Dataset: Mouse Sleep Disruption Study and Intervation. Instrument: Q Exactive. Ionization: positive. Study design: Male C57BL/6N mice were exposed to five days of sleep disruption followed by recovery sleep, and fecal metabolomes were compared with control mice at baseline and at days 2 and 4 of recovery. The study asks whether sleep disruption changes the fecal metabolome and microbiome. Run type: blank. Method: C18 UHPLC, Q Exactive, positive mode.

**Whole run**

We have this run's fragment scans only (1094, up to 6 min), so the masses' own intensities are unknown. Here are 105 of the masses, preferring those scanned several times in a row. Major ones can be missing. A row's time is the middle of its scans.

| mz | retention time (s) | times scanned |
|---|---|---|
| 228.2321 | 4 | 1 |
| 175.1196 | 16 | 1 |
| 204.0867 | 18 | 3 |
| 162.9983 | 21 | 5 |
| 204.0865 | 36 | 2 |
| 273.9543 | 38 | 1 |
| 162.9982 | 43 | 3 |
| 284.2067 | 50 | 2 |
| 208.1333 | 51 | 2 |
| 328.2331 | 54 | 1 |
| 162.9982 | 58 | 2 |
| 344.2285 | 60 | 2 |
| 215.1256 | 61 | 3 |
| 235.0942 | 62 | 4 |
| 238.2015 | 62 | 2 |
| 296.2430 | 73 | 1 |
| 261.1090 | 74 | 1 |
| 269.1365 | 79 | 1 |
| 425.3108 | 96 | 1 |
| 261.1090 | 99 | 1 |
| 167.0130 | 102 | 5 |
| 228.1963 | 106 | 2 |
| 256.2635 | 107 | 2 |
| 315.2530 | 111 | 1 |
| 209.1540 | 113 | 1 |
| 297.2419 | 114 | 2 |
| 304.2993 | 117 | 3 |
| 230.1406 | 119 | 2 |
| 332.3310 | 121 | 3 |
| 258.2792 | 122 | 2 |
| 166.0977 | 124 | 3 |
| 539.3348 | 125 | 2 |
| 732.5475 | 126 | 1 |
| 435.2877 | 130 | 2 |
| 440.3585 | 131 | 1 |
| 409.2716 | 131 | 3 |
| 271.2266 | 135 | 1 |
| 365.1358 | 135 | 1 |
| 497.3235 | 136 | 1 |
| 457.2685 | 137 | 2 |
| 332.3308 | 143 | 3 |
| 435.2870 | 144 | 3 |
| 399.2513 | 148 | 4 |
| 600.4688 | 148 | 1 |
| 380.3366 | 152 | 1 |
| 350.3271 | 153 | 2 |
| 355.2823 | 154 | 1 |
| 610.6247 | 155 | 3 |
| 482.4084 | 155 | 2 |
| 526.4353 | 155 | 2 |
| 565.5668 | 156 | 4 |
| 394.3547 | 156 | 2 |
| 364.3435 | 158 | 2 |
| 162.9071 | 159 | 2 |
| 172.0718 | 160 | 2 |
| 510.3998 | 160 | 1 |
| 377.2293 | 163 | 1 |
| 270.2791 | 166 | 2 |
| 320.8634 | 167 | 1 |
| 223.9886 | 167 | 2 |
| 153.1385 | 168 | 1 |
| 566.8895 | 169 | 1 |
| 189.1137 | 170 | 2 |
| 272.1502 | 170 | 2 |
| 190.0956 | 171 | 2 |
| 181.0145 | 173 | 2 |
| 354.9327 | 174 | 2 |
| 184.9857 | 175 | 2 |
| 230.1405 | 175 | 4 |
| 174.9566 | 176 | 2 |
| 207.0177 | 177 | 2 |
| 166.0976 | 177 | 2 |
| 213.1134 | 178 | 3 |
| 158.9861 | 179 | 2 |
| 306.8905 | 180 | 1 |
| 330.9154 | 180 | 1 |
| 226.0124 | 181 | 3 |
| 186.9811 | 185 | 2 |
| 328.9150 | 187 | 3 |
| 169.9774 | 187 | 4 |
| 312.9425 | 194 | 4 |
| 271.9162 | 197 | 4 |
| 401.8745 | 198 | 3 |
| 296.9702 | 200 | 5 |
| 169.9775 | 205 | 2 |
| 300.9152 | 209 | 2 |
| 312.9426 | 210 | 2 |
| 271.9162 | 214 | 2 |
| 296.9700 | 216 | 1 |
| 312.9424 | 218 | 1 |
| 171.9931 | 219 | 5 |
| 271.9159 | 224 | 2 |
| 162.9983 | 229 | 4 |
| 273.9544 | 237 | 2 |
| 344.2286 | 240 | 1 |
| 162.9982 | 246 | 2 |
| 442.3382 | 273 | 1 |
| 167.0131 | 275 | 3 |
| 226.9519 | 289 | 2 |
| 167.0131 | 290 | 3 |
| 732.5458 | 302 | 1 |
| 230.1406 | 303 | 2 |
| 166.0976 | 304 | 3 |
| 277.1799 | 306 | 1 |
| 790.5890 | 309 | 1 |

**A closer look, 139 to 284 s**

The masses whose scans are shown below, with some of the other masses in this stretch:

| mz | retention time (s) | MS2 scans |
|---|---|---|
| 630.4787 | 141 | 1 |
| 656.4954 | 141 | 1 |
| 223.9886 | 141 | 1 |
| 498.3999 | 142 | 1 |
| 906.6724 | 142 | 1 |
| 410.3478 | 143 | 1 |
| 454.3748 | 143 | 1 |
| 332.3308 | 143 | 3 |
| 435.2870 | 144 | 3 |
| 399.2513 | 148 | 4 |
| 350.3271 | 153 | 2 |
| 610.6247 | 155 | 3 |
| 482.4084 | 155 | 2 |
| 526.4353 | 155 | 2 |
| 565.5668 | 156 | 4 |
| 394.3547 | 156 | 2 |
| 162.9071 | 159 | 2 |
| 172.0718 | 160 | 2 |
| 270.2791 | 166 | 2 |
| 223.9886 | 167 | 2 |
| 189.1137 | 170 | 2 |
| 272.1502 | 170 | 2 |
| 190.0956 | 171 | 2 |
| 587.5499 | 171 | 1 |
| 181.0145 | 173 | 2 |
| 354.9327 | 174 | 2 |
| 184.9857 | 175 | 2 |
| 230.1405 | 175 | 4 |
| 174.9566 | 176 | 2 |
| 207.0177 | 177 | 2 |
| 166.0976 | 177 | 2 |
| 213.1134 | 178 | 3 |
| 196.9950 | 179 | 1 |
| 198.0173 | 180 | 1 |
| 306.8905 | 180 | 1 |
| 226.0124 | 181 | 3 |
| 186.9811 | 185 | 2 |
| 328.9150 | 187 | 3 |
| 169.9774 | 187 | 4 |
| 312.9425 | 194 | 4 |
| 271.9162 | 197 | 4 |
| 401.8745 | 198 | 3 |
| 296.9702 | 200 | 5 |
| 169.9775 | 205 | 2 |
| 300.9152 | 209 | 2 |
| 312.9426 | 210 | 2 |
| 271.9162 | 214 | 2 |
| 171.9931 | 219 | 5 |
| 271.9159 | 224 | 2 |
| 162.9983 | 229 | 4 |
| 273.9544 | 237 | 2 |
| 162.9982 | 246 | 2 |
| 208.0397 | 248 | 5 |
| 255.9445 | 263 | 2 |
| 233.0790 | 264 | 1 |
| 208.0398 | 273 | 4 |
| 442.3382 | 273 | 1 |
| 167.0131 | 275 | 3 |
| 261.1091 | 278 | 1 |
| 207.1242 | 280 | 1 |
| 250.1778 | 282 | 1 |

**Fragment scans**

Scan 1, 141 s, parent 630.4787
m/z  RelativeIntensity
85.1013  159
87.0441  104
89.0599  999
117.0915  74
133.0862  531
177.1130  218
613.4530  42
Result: Tentatively CCCCCCCCCCCOCCOCCOCCOCCOCCOCCOCCOCCOCCOCCO or a related isomer (C31H64O11, [M+NH4]+). Confidence 0.58. Likely class: Organooxygen compounds.
Peaks:
  85.1013 C6H13+
  87.0441 C4H7O2+
  89.0599 C4H9O2+
  117.0915 C6H13O2+
  133.0862 C6H13O3+
  177.1130 C8H17O4+
  613.4530 C31H65O11+ (NH3 lost)

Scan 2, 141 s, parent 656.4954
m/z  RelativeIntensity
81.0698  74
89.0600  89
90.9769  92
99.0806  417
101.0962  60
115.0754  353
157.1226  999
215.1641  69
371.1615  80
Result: Likely formula C33H66O11 ([M+NH4]+, ion C33H70NO11+). Confidence 0.85. Likely class: Organooxygen compounds.
Peaks:
  81.0698 C6H9+
  89.0600 C4H9O2+
  99.0806 C6H11O+
  101.0962 C6H13O+
  115.0754 C6H11O2+
  157.1226 C9H17O2+
  215.1641 C12H23O3+
Chance of each structure for C33H66O11 [M+NH4]+:
  C=CCOCC(C)OCC(C)OCC(C)OCC(C)OCC(C)OCC(C)OCC(C)OCC(C)OCC(C)OCC(C)O (in silico): 0.15
  C=CCOC(C)COC(C)COC(C)COC(C)COC(C)COC(C)COC(C)COC(C)COC(C)COC(C)CO (in silico): 0.05
  something else: 0.80

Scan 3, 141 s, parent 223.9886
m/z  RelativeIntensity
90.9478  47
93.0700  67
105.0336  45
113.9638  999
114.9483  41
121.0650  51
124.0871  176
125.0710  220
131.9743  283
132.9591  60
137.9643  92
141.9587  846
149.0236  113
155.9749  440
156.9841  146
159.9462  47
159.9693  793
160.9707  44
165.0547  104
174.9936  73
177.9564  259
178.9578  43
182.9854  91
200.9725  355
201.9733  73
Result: Reads as inorganic or metal-containing ion. Confidence 0.80.

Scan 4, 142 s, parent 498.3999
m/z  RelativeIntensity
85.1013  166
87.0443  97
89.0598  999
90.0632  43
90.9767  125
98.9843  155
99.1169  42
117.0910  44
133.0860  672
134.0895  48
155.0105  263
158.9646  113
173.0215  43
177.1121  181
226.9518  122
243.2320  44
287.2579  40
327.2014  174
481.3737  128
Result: Tentatively CCCCCCCCCCCOCCOCCOCCOCCOCCOCCOCCO or a related isomer (C25H52O8, [M+NH4]+). Confidence 0.54. Likely class: Organooxygen compounds.
Peaks:
  85.1013 C6H13+
  87.0443 C4H7O2+
  89.0598 C4H9O2+
  99.1169 C7H15+
  117.0910 C6H13O2+
  133.0860 C6H13O3+
  177.1121 C8H17O4+
  243.2320 C15H31O2+
  327.2014 C14H31O8+
  481.3737 C25H53O8+ (NH3 lost)

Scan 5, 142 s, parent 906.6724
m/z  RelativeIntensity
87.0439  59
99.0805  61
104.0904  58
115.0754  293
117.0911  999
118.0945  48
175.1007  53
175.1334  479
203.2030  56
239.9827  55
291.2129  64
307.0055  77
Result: [M+NH4]+ of C45H92O16, probably CC(O)COC(C)COC(C)COC(C)COC(C)COC(C)COC(C)COC(C)COC(C)COC(C)COC(C)COC(C)COC(C)COC(C)COC(C)CO. Confidence 0.75. Likely class: Organooxygen compounds.
Peaks:
  87.0439 C4H7O2+
  99.0805 C6H11O+
  115.0754 C6H11O2+
  117.0911 C6H13O2+
  175.1334 C9H19O3+
  291.2129 C22H27+
Chance of each structure for C45H92O16 [M+NH4]+:
  CC(O)COC(C)COC(C)COC(C)COC(C)COC(C)COC(C)COC(C)COC(C)COC(C)COC(C)COC(C)COC(C)COC(C)COC(C)CO: 0.75
  something else: 0.25

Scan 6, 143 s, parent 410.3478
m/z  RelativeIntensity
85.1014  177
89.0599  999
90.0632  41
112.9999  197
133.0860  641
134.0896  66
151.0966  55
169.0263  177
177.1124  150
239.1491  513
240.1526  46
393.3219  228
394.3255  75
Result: Tentatively 2-[2-[2-[2-(2-undecoxyethoxy)ethoxy]ethoxy]ethoxy]ethanol, CCCCCCCCCCCOCCOCCOCCOCCOCCO or a related isomer (C21H44O6, [M+NH4]+). Confidence 0.65. Likely class: Organooxygen compounds.
Peaks:
  85.1014 C6H13+
  151.0966 C6H15O4+
  239.1491 C10H23O6+
  393.3219 C21H45O6+ (NH3 lost)

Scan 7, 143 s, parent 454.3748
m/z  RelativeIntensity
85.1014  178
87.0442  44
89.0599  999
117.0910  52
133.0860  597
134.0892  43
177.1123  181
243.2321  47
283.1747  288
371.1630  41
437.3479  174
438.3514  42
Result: Tentatively CCCCCCCCCCCOCCOCCOCCOCCOCCOCCO or a related isomer (C23H48O7, [M+NH4]+). Confidence 0.66. Likely class: Organooxygen compounds.
Peaks:
  85.1014 C6H13+
  87.0442 C4H7O2+
  89.0599 C4H9O2+
  117.0910 C6H13O2+
  133.0860 C6H13O3+
  177.1123 C8H17O4+
  243.2321 C15H31O2+
  283.1747 C12H27O7+
  437.3479 C23H49O7+ (NH3 lost)

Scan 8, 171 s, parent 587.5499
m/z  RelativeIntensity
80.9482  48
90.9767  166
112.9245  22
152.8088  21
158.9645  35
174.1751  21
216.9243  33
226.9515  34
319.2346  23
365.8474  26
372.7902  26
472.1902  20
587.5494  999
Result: The ion is C36H72N2NaO2+. Another ion of the same compound would help confirm this.

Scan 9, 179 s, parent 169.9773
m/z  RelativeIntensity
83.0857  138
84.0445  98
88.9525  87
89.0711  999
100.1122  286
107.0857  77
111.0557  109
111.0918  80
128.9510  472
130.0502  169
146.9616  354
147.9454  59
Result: Reads as inorganic or metal-containing ion. This scan alone may not settle the call. Confidence 0.78.

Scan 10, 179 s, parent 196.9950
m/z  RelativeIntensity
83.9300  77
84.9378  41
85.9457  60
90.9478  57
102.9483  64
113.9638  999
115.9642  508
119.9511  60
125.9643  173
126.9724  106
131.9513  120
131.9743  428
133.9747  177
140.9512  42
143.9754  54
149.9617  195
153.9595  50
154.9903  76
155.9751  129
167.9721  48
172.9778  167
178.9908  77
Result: Reads as inorganic or metal-containing ion. Confidence 0.80.

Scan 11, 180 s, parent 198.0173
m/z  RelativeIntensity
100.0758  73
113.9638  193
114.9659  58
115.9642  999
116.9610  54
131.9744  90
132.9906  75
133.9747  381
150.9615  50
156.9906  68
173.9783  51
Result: Reads as inorganic or metal-containing ion. Confidence 0.80.

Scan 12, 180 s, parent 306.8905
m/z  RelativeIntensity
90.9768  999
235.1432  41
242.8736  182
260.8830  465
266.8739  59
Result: Reads as inorganic or metal-containing ion. Confidence 0.80.

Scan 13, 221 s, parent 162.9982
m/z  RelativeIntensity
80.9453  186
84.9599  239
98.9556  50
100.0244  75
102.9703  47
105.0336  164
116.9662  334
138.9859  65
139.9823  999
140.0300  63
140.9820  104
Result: Reads as inorganic or metal-containing ion. Confidence 0.80.

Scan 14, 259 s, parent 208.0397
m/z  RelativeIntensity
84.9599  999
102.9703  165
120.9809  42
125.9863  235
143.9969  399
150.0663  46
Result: Reads as calcium adduct ion (CaC7H10N3O2+). Confidence 0.80.

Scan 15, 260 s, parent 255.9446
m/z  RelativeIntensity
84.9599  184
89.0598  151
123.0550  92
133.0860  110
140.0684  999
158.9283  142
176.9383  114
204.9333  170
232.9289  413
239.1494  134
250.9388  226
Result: Reads as inorganic or metal-containing ion. Confidence 0.80.

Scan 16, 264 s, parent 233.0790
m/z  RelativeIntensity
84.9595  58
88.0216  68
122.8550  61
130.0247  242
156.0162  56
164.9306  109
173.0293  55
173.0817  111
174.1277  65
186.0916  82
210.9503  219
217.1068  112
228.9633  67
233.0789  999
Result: Reads as inorganic or metal-containing ion. This scan alone may not settle the call. Confidence 0.76.

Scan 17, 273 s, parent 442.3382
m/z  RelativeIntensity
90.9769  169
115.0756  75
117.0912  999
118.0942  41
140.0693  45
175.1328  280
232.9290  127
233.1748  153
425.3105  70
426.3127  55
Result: Likely PPG (7), CC(O)COC(C)COC(C)COC(C)COC(C)COC(C)COC(C)CO or a close isomer (C21H44O8, [M+NH4]+). Confidence 0.85. Likely class: Organooxygen compounds.
Peaks:
  115.0756 C6H11O2+
  117.0912 C6H13O2+
  175.1328 C9H19O3+
  233.1748 C12H25O4+
  425.3105 C21H45O8+ (NH3 lost)
Chance of each structure for C21H44O8 [M+NH4]+:
  PPG (7), CC(O)COC(C)COC(C)COC(C)COC(C)COC(C)COC(C)CO: 0.37
  CC(O)COCC(C)OCC(C)OCC(C)OCC(C)OCC(C)OCC(C)O: 0.04
  something else: 0.59

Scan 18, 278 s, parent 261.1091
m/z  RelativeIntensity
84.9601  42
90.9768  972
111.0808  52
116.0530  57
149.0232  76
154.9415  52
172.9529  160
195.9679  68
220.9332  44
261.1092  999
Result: Reads as inorganic or metal-containing ion. Confidence 0.80.

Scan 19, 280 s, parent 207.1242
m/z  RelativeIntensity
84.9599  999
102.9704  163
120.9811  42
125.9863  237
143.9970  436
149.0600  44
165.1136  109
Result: Tentative composition C10H15N4O+. The call may need more than this one scan. Some main peaks are unassigned, so the spectrum may be mixed.

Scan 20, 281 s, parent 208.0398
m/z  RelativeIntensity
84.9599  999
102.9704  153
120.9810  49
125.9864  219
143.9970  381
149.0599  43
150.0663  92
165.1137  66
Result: Reads as calcium adduct ion (CaC7H10N3O2+). Confidence 0.80.

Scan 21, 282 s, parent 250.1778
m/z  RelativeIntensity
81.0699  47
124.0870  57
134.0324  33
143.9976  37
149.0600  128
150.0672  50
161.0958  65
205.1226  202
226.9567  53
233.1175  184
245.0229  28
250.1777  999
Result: Tentative composition C13H25NNaO2+. Another ion of the same compound would help confirm this.

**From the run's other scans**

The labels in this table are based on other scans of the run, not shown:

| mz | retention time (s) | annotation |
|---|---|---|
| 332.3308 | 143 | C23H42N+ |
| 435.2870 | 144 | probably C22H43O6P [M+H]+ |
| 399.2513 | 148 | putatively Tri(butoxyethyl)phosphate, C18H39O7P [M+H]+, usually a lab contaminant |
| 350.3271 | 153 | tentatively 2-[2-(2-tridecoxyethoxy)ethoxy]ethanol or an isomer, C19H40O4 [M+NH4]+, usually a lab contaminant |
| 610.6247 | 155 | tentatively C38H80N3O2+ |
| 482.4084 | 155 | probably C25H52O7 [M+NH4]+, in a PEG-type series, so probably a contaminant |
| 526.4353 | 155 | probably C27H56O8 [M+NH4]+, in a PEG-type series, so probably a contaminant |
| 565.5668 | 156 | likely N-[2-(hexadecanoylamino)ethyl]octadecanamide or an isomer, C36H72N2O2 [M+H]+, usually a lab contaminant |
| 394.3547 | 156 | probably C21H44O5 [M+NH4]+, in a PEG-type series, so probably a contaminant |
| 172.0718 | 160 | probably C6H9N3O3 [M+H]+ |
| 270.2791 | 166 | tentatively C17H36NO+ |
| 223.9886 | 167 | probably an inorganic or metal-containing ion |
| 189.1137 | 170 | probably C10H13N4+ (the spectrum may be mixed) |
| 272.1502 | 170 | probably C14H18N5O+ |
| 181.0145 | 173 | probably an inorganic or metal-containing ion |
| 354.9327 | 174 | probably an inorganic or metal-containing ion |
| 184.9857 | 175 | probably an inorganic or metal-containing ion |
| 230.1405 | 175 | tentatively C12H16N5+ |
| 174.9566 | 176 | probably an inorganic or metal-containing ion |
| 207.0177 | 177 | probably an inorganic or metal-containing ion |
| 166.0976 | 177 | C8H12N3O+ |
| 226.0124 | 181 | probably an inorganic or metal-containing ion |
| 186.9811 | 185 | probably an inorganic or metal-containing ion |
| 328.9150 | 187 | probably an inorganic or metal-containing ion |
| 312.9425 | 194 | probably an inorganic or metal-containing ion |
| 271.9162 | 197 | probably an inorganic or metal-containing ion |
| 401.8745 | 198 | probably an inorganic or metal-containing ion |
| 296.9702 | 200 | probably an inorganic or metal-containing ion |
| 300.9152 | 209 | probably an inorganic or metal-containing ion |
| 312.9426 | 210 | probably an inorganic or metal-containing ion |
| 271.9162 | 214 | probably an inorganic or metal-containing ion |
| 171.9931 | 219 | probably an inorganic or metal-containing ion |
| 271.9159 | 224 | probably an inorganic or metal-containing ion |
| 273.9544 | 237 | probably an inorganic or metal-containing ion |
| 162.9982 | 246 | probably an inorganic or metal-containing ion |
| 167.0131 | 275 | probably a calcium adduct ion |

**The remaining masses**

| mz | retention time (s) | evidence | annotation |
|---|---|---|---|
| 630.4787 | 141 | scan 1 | tentatively CCCCCCCCCCCOCCOCCOCCOCCOCCOCCOCCOCCOCCOCCO or an isomer, C31H64O11 [M+NH4]+, usually a lab contaminant |
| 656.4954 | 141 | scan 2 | probably C33H66O11 [M+NH4]+ |
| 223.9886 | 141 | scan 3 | probably an inorganic or metal-containing ion |
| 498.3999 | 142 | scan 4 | tentatively CCCCCCCCCCCOCCOCCOCCOCCOCCOCCOCCO or an isomer, C25H52O8 [M+NH4]+, usually a lab contaminant |
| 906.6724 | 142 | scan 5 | likely CC(O)COC(C)COC(C)COC(C)COC(C)COC(C)COC(C)COC(C)COC(C)COC(C)COC(C)COC(C)COC(C)COC(C)COC(C)CO, C45H92O16 [M+NH4]+, usually a lab contaminant |
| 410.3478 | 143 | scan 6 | tentatively 2-[2-[2-[2-(2-undecoxyethoxy)ethoxy]ethoxy]ethoxy]ethanol or an isomer, C21H44O6 [M+NH4]+, usually a lab contaminant |
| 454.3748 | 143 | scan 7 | tentatively CCCCCCCCCCCOCCOCCOCCOCCOCCOCCO or an isomer, C23H48O7 [M+NH4]+, usually a lab contaminant |
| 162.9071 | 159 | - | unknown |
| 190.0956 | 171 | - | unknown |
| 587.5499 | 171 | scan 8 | probably C36H72N2NaO2+ |
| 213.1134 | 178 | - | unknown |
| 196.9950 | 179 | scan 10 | probably an inorganic or metal-containing ion |
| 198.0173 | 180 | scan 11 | probably an inorganic or metal-containing ion |
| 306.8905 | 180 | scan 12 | probably an inorganic or metal-containing ion |
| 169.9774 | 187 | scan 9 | probably an inorganic or metal-containing ion |
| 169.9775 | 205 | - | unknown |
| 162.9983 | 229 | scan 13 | probably an inorganic or metal-containing ion |
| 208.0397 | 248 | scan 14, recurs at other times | probably a calcium adduct ion (perhaps background, or a peak's tail) |
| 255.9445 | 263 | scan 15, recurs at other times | probably an inorganic or metal-containing ion (perhaps background, or a peak's tail) |
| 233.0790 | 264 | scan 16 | probably an inorganic or metal-containing ion |
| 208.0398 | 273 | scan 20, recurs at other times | probably a calcium adduct ion (perhaps background, or a peak's tail) |
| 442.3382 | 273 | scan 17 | likely PPG (7) or an isomer, C21H44O8 [M+NH4]+, usually a lab contaminant |
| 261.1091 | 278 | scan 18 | probably an inorganic or metal-containing ion |
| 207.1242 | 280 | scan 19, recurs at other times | tentatively C10H15N4O+ (the spectrum may be mixed) (perhaps background, or a peak's tail) |
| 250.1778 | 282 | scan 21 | tentatively C13H25NNaO2+ |